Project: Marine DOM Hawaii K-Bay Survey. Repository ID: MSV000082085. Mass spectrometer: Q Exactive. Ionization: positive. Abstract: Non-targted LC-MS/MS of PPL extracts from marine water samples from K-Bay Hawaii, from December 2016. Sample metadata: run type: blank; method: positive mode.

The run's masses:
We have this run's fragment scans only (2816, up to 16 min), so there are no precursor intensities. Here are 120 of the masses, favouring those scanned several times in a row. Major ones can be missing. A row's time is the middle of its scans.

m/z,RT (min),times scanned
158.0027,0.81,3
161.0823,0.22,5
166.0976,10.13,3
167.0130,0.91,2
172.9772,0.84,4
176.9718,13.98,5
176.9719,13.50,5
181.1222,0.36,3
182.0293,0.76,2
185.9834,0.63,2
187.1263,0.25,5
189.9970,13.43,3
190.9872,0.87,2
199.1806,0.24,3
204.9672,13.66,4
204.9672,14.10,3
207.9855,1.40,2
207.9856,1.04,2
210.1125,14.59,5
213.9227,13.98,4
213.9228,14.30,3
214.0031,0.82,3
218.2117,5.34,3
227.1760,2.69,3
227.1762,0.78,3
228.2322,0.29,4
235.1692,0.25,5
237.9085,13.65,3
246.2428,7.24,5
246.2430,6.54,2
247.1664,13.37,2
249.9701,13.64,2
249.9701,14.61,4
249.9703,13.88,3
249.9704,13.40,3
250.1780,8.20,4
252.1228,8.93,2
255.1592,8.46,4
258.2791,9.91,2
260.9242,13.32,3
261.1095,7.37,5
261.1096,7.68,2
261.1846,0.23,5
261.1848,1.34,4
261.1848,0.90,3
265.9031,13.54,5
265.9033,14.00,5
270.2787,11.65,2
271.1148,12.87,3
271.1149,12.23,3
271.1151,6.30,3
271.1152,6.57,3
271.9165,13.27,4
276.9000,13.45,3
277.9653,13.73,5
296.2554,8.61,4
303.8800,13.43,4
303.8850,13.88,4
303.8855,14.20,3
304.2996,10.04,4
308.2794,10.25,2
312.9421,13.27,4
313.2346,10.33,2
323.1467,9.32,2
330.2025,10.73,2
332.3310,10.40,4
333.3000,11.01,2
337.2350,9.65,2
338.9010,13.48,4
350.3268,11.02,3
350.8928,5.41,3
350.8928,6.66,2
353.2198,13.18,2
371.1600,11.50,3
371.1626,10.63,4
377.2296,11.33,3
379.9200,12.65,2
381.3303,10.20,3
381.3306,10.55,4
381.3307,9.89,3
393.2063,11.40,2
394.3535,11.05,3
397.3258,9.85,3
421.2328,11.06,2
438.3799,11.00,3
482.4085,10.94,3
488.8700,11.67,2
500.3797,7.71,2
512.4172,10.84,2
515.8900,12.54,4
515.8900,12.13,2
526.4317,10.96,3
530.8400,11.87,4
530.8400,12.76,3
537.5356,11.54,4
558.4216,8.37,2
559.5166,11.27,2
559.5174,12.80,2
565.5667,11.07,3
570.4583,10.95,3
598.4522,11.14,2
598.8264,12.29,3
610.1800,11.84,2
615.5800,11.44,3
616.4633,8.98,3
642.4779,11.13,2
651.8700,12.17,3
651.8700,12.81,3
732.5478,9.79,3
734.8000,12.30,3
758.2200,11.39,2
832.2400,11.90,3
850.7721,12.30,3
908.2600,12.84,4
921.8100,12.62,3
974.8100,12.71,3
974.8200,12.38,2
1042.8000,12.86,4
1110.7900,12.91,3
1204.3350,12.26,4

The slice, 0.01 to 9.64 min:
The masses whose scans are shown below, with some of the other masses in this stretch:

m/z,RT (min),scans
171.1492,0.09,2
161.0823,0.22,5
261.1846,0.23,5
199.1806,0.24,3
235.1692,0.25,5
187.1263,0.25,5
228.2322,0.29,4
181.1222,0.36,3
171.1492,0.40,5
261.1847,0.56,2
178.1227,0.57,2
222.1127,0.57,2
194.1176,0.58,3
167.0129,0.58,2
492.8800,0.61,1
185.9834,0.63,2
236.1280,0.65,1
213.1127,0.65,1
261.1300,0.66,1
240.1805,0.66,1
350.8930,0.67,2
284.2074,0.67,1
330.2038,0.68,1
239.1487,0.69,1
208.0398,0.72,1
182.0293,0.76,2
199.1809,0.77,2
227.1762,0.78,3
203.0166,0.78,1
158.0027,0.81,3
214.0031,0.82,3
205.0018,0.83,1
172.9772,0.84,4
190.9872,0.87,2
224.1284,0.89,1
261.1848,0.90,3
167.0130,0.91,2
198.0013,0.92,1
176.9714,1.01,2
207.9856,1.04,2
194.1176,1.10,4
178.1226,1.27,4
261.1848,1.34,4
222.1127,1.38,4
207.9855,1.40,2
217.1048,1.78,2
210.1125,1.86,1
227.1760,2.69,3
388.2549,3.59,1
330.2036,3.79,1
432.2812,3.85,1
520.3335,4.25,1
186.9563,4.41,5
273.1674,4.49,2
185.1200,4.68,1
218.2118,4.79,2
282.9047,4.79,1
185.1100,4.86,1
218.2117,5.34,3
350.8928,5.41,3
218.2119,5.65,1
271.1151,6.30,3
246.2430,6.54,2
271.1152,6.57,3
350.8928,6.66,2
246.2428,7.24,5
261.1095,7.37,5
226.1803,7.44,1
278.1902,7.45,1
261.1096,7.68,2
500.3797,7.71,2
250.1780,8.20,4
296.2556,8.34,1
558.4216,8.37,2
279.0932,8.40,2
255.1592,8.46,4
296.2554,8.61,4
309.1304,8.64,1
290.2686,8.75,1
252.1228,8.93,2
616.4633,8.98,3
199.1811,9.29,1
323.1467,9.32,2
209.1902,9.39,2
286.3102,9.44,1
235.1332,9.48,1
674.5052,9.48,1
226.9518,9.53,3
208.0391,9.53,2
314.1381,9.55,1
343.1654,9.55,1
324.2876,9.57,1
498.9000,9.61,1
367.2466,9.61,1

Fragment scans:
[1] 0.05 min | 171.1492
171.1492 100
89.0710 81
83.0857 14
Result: Ion C9H19N2O+, likely [M+H]+ of C9H18N2O; structure open. Estimated probability 0.94.
Ranked candidates for C9H18N2O [M+H]+: 3-Cyclohexyl-1,1-dimethylurea, CN(C)C(=O)NC1CCCCC1 (10%); something else (90%)

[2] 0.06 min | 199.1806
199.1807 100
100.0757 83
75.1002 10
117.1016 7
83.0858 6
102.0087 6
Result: Fragment formulas: 117.1016 C5H13N2O+, 100.0757 C5H10NO+, 83.0858 C6H11+. Ion C11H23N2O+, likely [M+H]+ of C11H22N2O; structure open. Estimated probability 0.90.
Ranked candidates for C11H22N2O [M+H]+: O=CNCCCCNC1CCCCC1 (in silico) (7%); 5-(cyclohexylamino)pentanamide, NC(=O)CCCCNC1CCCCC1 (6%); N-[3-(cyclohexylamino)propyl]acetamide, CC(=O)NCCCNC1CCCCC1 (in silico) (4%); something else (83%)

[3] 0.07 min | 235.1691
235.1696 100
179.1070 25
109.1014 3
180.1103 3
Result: Ion C15H23O2+, likely [M+H]+ of C15H22O2; structure open. Estimated probability 0.90.

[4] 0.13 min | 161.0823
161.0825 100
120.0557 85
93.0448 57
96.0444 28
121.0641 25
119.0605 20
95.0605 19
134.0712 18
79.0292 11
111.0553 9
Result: Peaks explained: 134.0712 C7H8N3+, 120.0557 C6H6N3+, 119.0605 C7H7N2+, 95.0605 C5H7N2+, 93.0448 C5H5N2+, 79.0292 C4H3N2+. The ion is C8H9N4+. Estimated probability 1.00.

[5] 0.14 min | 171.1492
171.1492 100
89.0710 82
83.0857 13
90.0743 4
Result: Assigned product ions: 89.0710 C3H9N2O+, 83.0857 C6H11+. Ion C9H19N2O+, likely [M+H]+ of C9H18N2O; structure open. Estimated probability 0.94.
Ranked candidates for C9H18N2O [M+H]+: 3-Cyclohexyl-1,1-dimethylurea, CN(C)C(=O)NC1CCCCC1 (10%); something else (90%)

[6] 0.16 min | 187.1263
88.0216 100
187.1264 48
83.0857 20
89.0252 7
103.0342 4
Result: Peaks explained: 88.0216 C3H6NS+, 83.0857 C6H11+. Ion C9H19N2S+, likely [M+H]+ of C9H18N2S; structure open. Estimated probability 0.95.
Ranked candidates for C9H18N2S [M+H]+: 3-cyclohexyl-1,1-dimethylthiourea, CN(C)C(=S)NC1CCCCC1 (30%); 3-butyl-2,3,6,7-tetrahydro-1,4-thiazepin-5-amine, CCCCC1CSCCC(N)=N1 (8%); something else (62%)

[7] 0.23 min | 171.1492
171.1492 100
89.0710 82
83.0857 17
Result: Peaks explained: 89.0710 C3H9N2O+, 83.0857 C6H11+. Ion C9H19N2O+, likely [M+H]+ of C9H18N2O; structure open. Estimated probability 0.95.
Ranked candidates for C9H18N2O [M+H]+: 1-Cyclohexyl-3-ethylurea, CCNC(=O)NC1CCCCC1 (29%); 3-Cyclohexyl-1,1-dimethylurea, CN(C)C(=O)NC1CCCCC1 (5%); something else (66%)

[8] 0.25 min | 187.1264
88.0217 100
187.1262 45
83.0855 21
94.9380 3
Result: Assigned ions: 88.0217 C3H6NS+, 83.0855 C6H11+. Ion C9H19N2S+, likely [M+H]+ of C9H18N2S; structure open. Estimated probability 0.93.
Ranked candidates for C9H18N2S [M+H]+: 3-cyclohexyl-1,1-dimethylthiourea, CN(C)C(=S)NC1CCCCC1 (28%); 3-butyl-2,3,6,7-tetrahydro-1,4-thiazepin-5-amine, CCCCC1CSCCC(N)=N1 (4%); something else (68%)

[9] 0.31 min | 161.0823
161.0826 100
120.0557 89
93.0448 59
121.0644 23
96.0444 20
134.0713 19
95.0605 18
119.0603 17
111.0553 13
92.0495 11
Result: Fragments: 134.0713 C7H8N3+, 120.0557 C6H6N3+, 95.0605 C5H7N2+, 93.0448 C5H5N2+. The ion is C8H9N4+. Estimated probability 1.00.

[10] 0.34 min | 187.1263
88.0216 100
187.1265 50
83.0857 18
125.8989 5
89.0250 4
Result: Assigned ions: 88.0216 C3H6NS+, 83.0857 C6H11+. Ion C9H19N2S+, likely [M+H]+ of C9H18N2S; structure open. Estimated probability 0.91.
Ranked candidates for C9H18N2S [M+H]+: 3-cyclohexyl-1,1-dimethylthiourea, CN(C)C(=S)NC1CCCCC1 (28%); 3-butyl-2,3,6,7-tetrahydro-1,4-thiazepin-5-amine, CCCCC1CSCCC(N)=N1 (4%); something else (68%)

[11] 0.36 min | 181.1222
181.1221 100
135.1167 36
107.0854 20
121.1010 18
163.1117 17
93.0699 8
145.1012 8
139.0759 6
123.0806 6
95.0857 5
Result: Fragments: 163.1117 C11H15O+, 145.1012 C11H13+, 135.1167 C10H15+, 121.1010 C9H13+, 107.0854 C8H11+, 93.0699 C7H9+. Tentative: Dihydroactinidiolide (C11H16O2, [M+H]+), CC1(C)CCCC2(C)OC(=O)C=C12, or a close isomer. Compound class: Organoheterocyclic compounds > Benzofurans.

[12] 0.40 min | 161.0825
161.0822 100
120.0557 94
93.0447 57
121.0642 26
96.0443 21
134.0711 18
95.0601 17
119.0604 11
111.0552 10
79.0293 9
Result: Assigned ions: 134.0711 C7H8N3+, 120.0557 C6H6N3+, 119.0604 C7H7N2+, 95.0601 C5H7N2+, 93.0447 C5H5N2+, 79.0293 C4H3N2+. The ion is C8H9N4+. Estimated probability 0.97.

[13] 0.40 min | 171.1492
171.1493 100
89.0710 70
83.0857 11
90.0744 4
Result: Fragment formulas: 89.0710 C3H9N2O+, 83.0857 C6H11+. Ion C9H19N2O+, likely [M+H]+ of C9H18N2O; structure open. Estimated probability 0.92.
Ranked candidates for C9H18N2O [M+H]+: 2-amino-N-cyclohexylpropanamide, CC(N)C(=O)NC1CCCCC1 (4%); 2-(methylamino)-N-(1-methylcyclopentyl)acetamide, CNCC(=O)NC1(C)CCCC1 (4%); 1-Cyclohexyl-3-ethylurea, CCNC(=O)NC1CCCCC1 (4%); something else (88%)

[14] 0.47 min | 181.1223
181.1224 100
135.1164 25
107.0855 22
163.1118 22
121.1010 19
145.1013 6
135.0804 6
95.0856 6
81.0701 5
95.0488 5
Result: The precursor loses CH2O2 (formic acid (or H2O + CO)) to 135.1164, C3H6O2 (methyl acetate or propionic acid) to 107.0855. Tentative: Dihydroactinidiolide (C11H16O2, [M+H]+), CC1(C)CCCC2(C)OC(=O)C=C12, or a close isomer.

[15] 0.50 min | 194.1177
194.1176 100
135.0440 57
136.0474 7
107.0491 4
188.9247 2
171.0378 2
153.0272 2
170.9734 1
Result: Assigned product ions: 135.0440 C8H7O2+, 107.0491 C7H7O+. The ion is C11H16NO2+. Estimated probability 0.99.

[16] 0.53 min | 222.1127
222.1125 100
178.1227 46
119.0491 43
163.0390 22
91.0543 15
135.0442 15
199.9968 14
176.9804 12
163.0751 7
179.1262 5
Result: Fragment formulas: 178.1227 C11H16NO+, 163.0390 C9H7O3+, 119.0491 C8H7O+. The ion is C12H16NO3+. Estimated probability 1.00.

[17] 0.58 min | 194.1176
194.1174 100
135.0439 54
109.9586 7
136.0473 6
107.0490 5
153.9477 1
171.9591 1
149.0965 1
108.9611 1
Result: Fragments: 135.0439 C8H7O2+, 107.0490 C7H7O+. The ion is C11H16NO2+. Estimated probability 0.99.

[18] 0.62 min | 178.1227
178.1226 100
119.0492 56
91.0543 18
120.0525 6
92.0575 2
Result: Fragments: 119.0492 C8H7O+, 91.0543 C7H7+. The ion is C11H16NO+. Estimated probability 1.00.

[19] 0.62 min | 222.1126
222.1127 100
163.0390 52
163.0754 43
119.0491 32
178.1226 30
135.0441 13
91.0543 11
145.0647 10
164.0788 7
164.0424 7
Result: Peaks explained: 178.1226 C11H16NO+, 163.0754 C10H11O2+, 163.0390 C9H7O3+, 119.0491 C8H7O+. The ion is C12H16NO3+. Estimated probability 0.98.

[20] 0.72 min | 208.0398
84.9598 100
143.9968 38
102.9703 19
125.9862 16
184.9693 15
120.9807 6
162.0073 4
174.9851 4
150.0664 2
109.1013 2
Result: Likely inorganic or metal-containing ion. Estimated probability 0.80.

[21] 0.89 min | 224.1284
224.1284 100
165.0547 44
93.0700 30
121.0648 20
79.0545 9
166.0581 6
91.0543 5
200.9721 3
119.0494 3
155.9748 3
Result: Peaks explained: 165.0547 C9H9O3+, 121.0648 C8H9O+, 119.0494 C8H7O+, 93.0700 C7H9+, 91.0543 C7H7+, 79.0545 C6H7+. The ion is C12H18NO3+. Estimated probability 1.00.
Ranked candidates for C12H18NO3 [M]+: tyrosine betaine, C[N+](C)(C)C(Cc1ccc(O)cc1)C(=O)O (10%); C[N+](C)(C)CC(OC(=O)O)c1ccccc1 (in silico) (5%); something else (85%)

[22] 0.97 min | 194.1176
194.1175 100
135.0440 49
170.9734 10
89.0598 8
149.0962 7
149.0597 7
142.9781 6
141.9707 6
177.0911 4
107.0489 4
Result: Peaks explained: 149.0962 C10H13O+, 135.0440 C8H7O2+. The ion is C11H16NO2+. Estimated probability 0.99.

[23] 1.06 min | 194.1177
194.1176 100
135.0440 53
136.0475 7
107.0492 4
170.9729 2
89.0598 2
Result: Peaks explained: 135.0440 C8H7O2+, 107.0492 C7H7O+. The ion is C11H16NO2+. Estimated probability 0.99.

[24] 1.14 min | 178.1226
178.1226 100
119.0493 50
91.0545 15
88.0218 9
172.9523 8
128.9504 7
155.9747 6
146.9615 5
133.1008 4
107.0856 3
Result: Fragment formulas: 133.1008 C10H13+, 119.0493 C8H7O+, 107.0856 C8H11+, 91.0545 C7H7+. The ion is C11H16NO+. Estimated probability 1.00.

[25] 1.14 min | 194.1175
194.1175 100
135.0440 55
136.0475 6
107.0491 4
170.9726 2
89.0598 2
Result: Assigned product ions: 135.0440 C8H7O2+, 107.0491 C7H7O+. The ion is C11H16NO2+. Estimated probability 0.99.

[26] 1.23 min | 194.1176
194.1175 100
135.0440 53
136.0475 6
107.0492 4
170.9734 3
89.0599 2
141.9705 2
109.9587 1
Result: Fragment formulas: 135.0440 C8H7O2+, 107.0492 C7H7O+. The ion is C11H16NO2+. Estimated probability 0.99.

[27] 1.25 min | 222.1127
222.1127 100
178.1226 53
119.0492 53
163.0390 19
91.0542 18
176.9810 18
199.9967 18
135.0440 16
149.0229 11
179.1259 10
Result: Fragments: 178.1226 C11H16NO+, 163.0390 C9H7O3+, 149.0229 C8H5O3+, 135.0440 C8H7O2+, 119.0492 C8H7O+, 91.0542 C7H7+. The ion is C12H16NO3+. Estimated probability 1.00.
Ranked candidates for C12H16NO3 [M]+: C[N+](C)(C)CC(=O)c1ccc(C(=O)O)cc1 (in silico) (9%); C[N+](C)(C)C(C(=O)O)C(=O)c1ccccc1 (in silico) (7%); something else (84%)

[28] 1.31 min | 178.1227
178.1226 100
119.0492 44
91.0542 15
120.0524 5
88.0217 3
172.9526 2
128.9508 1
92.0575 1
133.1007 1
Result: Assigned product ions: 119.0492 C8H7O+, 91.0542 C7H7+. The ion is C11H16NO+. Estimated probability 1.00.

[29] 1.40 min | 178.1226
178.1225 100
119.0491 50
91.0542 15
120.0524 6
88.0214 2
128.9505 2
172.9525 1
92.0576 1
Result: Fragments: 119.0491 C8H7O+, 91.0542 C7H7+. The ion is C11H16NO+. Estimated probability 1.00.

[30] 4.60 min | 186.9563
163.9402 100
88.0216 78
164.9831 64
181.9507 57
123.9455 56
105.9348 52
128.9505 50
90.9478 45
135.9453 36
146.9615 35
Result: Likely inorganic or metal-containing ion. Estimated probability 0.80.

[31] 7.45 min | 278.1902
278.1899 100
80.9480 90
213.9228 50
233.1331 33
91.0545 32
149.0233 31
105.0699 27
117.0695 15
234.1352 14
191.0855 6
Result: Fragment formulas: 233.1331 C18H17+, 191.0855 C15H11+, 117.0695 C9H9+, 105.0699 C8H9+, 91.0545 C7H7+. The ion is C20H24N+.

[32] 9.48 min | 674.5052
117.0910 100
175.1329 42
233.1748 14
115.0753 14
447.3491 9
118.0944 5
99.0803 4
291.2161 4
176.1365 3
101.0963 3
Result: Peaks explained: 233.1748 C12H25O4+, 175.1329 C9H19O3+, 117.0910 C6H13O2+. [M+NH4]+ of C33H68O12, probably PPG (11), CC(O)COC(C)COC(C)COC(C)COC(C)COC(C)COC(C)COC(C)COC(C)COC(C)COC(C)CO. Estimated probability 0.71. Likely class: Organooxygen compounds.
Ranked candidates for C33H68O12 [M+NH4]+: PPG (11), CC(O)COC(C)COC(C)COC(C)COC(C)COC(C)COC(C)COC(C)COC(C)COC(C)COC(C)CO (71%); something else (29%)

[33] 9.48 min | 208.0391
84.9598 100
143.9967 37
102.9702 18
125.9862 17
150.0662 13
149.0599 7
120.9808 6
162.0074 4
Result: Probably not a sample metabolite as such: calcium adduct ion, CaC7H10N3O2+. Estimated probability 0.80.

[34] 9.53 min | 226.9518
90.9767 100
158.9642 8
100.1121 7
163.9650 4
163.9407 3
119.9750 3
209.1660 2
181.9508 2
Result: Likely salt cluster ion. Estimated probability 0.80.

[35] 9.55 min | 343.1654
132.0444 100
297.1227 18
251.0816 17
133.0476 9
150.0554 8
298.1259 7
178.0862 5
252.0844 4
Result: Fragments: 297.1227 C17H17N2O3+, 132.0444 C8H6NO+. [M+H]+ of C19H22N2O4; a weak lead is CCOC(=O)Nc1ccccc1Cc1ccccc1NC(=O)OCC or something close to it. Estimated probability 0.52. Likely class: Benzene and substituted derivatives.
Ranked candidates for C19H22N2O4 [M+H]+: CCOC(=O)Nc1ccccc1Cc1ccccc1NC(=O)OCC (32%); CCOC(=O)Nc1ccc(Cc2ccc(NC(=O)OCC)cc2)cc1 (26%); CCOC(=O)Nc1ccc(Cc2ccccc2NC(=O)OCC)cc1 (6%); something else (36%)

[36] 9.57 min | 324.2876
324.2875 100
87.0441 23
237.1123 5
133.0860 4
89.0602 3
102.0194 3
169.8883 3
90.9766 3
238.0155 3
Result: Ion formula probably C18H39NNaO2+. This ion alone may not settle the call. Estimated probability 0.58.

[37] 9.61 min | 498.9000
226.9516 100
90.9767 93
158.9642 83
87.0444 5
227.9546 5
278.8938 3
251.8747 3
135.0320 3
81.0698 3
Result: Likely salt cluster ion. Estimated probability 0.96.

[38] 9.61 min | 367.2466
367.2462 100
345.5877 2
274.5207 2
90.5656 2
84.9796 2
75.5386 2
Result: Ion formula probably C19H36NaO5+. This ion alone may not settle the call.

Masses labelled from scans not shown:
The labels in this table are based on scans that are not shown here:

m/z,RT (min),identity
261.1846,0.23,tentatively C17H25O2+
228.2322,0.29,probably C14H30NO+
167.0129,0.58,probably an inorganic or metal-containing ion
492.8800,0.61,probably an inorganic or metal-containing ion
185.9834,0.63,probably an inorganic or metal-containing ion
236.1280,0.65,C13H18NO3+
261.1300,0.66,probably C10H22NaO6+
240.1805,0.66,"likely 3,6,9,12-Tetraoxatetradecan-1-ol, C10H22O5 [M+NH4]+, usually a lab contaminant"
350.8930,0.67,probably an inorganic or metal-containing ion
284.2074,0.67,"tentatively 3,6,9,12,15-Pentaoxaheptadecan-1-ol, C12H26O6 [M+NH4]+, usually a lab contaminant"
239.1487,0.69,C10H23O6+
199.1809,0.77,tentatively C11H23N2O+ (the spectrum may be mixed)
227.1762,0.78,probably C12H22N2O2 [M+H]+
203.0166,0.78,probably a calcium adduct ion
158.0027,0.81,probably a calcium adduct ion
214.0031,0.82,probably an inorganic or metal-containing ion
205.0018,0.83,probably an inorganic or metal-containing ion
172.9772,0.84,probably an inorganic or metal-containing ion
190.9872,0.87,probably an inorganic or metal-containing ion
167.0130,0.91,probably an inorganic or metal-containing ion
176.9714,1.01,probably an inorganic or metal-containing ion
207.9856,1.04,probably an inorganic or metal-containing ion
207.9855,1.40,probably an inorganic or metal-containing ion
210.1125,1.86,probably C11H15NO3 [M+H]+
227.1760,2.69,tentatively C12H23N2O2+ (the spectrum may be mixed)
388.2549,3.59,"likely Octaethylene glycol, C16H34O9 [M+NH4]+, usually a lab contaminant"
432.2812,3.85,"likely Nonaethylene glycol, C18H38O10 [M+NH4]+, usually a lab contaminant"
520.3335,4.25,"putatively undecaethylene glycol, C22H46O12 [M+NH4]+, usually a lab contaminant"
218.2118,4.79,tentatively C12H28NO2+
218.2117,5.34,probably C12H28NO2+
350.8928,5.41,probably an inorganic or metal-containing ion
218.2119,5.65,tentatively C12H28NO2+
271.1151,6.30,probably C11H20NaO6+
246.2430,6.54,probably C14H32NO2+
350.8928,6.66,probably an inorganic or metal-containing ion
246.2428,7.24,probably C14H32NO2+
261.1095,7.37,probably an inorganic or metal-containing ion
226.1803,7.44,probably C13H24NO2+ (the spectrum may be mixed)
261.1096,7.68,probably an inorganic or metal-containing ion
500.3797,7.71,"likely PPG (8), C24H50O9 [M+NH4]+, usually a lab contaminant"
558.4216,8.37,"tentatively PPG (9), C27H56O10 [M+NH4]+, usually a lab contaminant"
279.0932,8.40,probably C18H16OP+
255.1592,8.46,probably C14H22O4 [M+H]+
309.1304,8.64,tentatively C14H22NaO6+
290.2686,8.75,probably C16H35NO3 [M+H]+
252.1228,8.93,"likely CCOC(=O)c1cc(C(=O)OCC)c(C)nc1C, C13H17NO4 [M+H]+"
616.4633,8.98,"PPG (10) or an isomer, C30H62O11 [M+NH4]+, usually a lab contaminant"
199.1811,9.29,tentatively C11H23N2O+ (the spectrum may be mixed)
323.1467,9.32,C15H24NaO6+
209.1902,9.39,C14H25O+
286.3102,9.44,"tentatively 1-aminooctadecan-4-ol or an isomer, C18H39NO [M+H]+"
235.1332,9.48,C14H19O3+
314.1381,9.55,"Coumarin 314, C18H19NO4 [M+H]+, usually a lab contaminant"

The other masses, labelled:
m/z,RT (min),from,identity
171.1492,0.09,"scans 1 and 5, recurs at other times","probably C9H18N2O [M+H]+ (perhaps background, or a peak's tail)"
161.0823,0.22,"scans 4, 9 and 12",C8H9N4+
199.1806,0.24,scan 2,probably C11H22N2O [M+H]+
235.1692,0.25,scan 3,probably C15H22O2 [M+H]+
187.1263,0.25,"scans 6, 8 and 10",probably C9H18N2S [M+H]+
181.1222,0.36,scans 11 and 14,"tentatively Dihydroactinidiolide or an isomer, C11H16O2 [M+H]+"
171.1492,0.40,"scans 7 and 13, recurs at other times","probably C9H18N2O [M+H]+ (perhaps background, or a peak's tail)"
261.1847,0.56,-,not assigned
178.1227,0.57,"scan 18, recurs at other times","C11H16NO+ (perhaps background, or a peak's tail)"
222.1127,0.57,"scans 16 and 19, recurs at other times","C12H16NO3+ (perhaps background, or a peak's tail)"
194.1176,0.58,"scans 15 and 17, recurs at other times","C11H16NO2+ (perhaps background, or a peak's tail)"
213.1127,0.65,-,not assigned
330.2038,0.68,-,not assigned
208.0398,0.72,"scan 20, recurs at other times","probably an inorganic or metal-containing ion (perhaps background, or a peak's tail)"
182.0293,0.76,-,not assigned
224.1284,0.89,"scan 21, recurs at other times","C12H18NO3+ (perhaps background, or a peak's tail)"
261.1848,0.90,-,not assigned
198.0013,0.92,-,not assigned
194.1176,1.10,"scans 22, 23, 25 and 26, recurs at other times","C11H16NO2+ (perhaps background, or a peak's tail)"
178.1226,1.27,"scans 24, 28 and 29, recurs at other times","C11H16NO+ (perhaps background, or a peak's tail)"
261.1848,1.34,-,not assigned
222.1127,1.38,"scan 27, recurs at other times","C12H16NO3+ (perhaps background, or a peak's tail)"
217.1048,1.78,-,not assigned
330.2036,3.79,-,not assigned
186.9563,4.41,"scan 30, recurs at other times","probably an inorganic or metal-containing ion (perhaps background, or a peak's tail)"
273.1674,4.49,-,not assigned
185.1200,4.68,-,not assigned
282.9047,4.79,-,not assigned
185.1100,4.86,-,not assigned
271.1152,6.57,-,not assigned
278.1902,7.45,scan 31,probably C20H24N+
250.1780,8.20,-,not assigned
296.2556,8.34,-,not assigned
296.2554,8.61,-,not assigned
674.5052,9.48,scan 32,"likely PPG (11), C33H68O12 [M+NH4]+, usually a lab contaminant"
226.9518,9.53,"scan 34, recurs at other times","probably a salt cluster ion (perhaps background, or a peak's tail)"
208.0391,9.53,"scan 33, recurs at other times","probably a calcium adduct ion (perhaps background, or a peak's tail)"
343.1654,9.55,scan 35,"tentatively CCOC(=O)Nc1ccccc1Cc1ccccc1NC(=O)OCC or an isomer, C19H22N2O4 [M+H]+, usually a lab contaminant"
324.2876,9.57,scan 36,tentatively C18H39NNaO2+
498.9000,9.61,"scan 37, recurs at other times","probably a salt cluster ion (perhaps background, or a peak's tail)"
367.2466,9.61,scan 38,tentatively C19H36NaO5+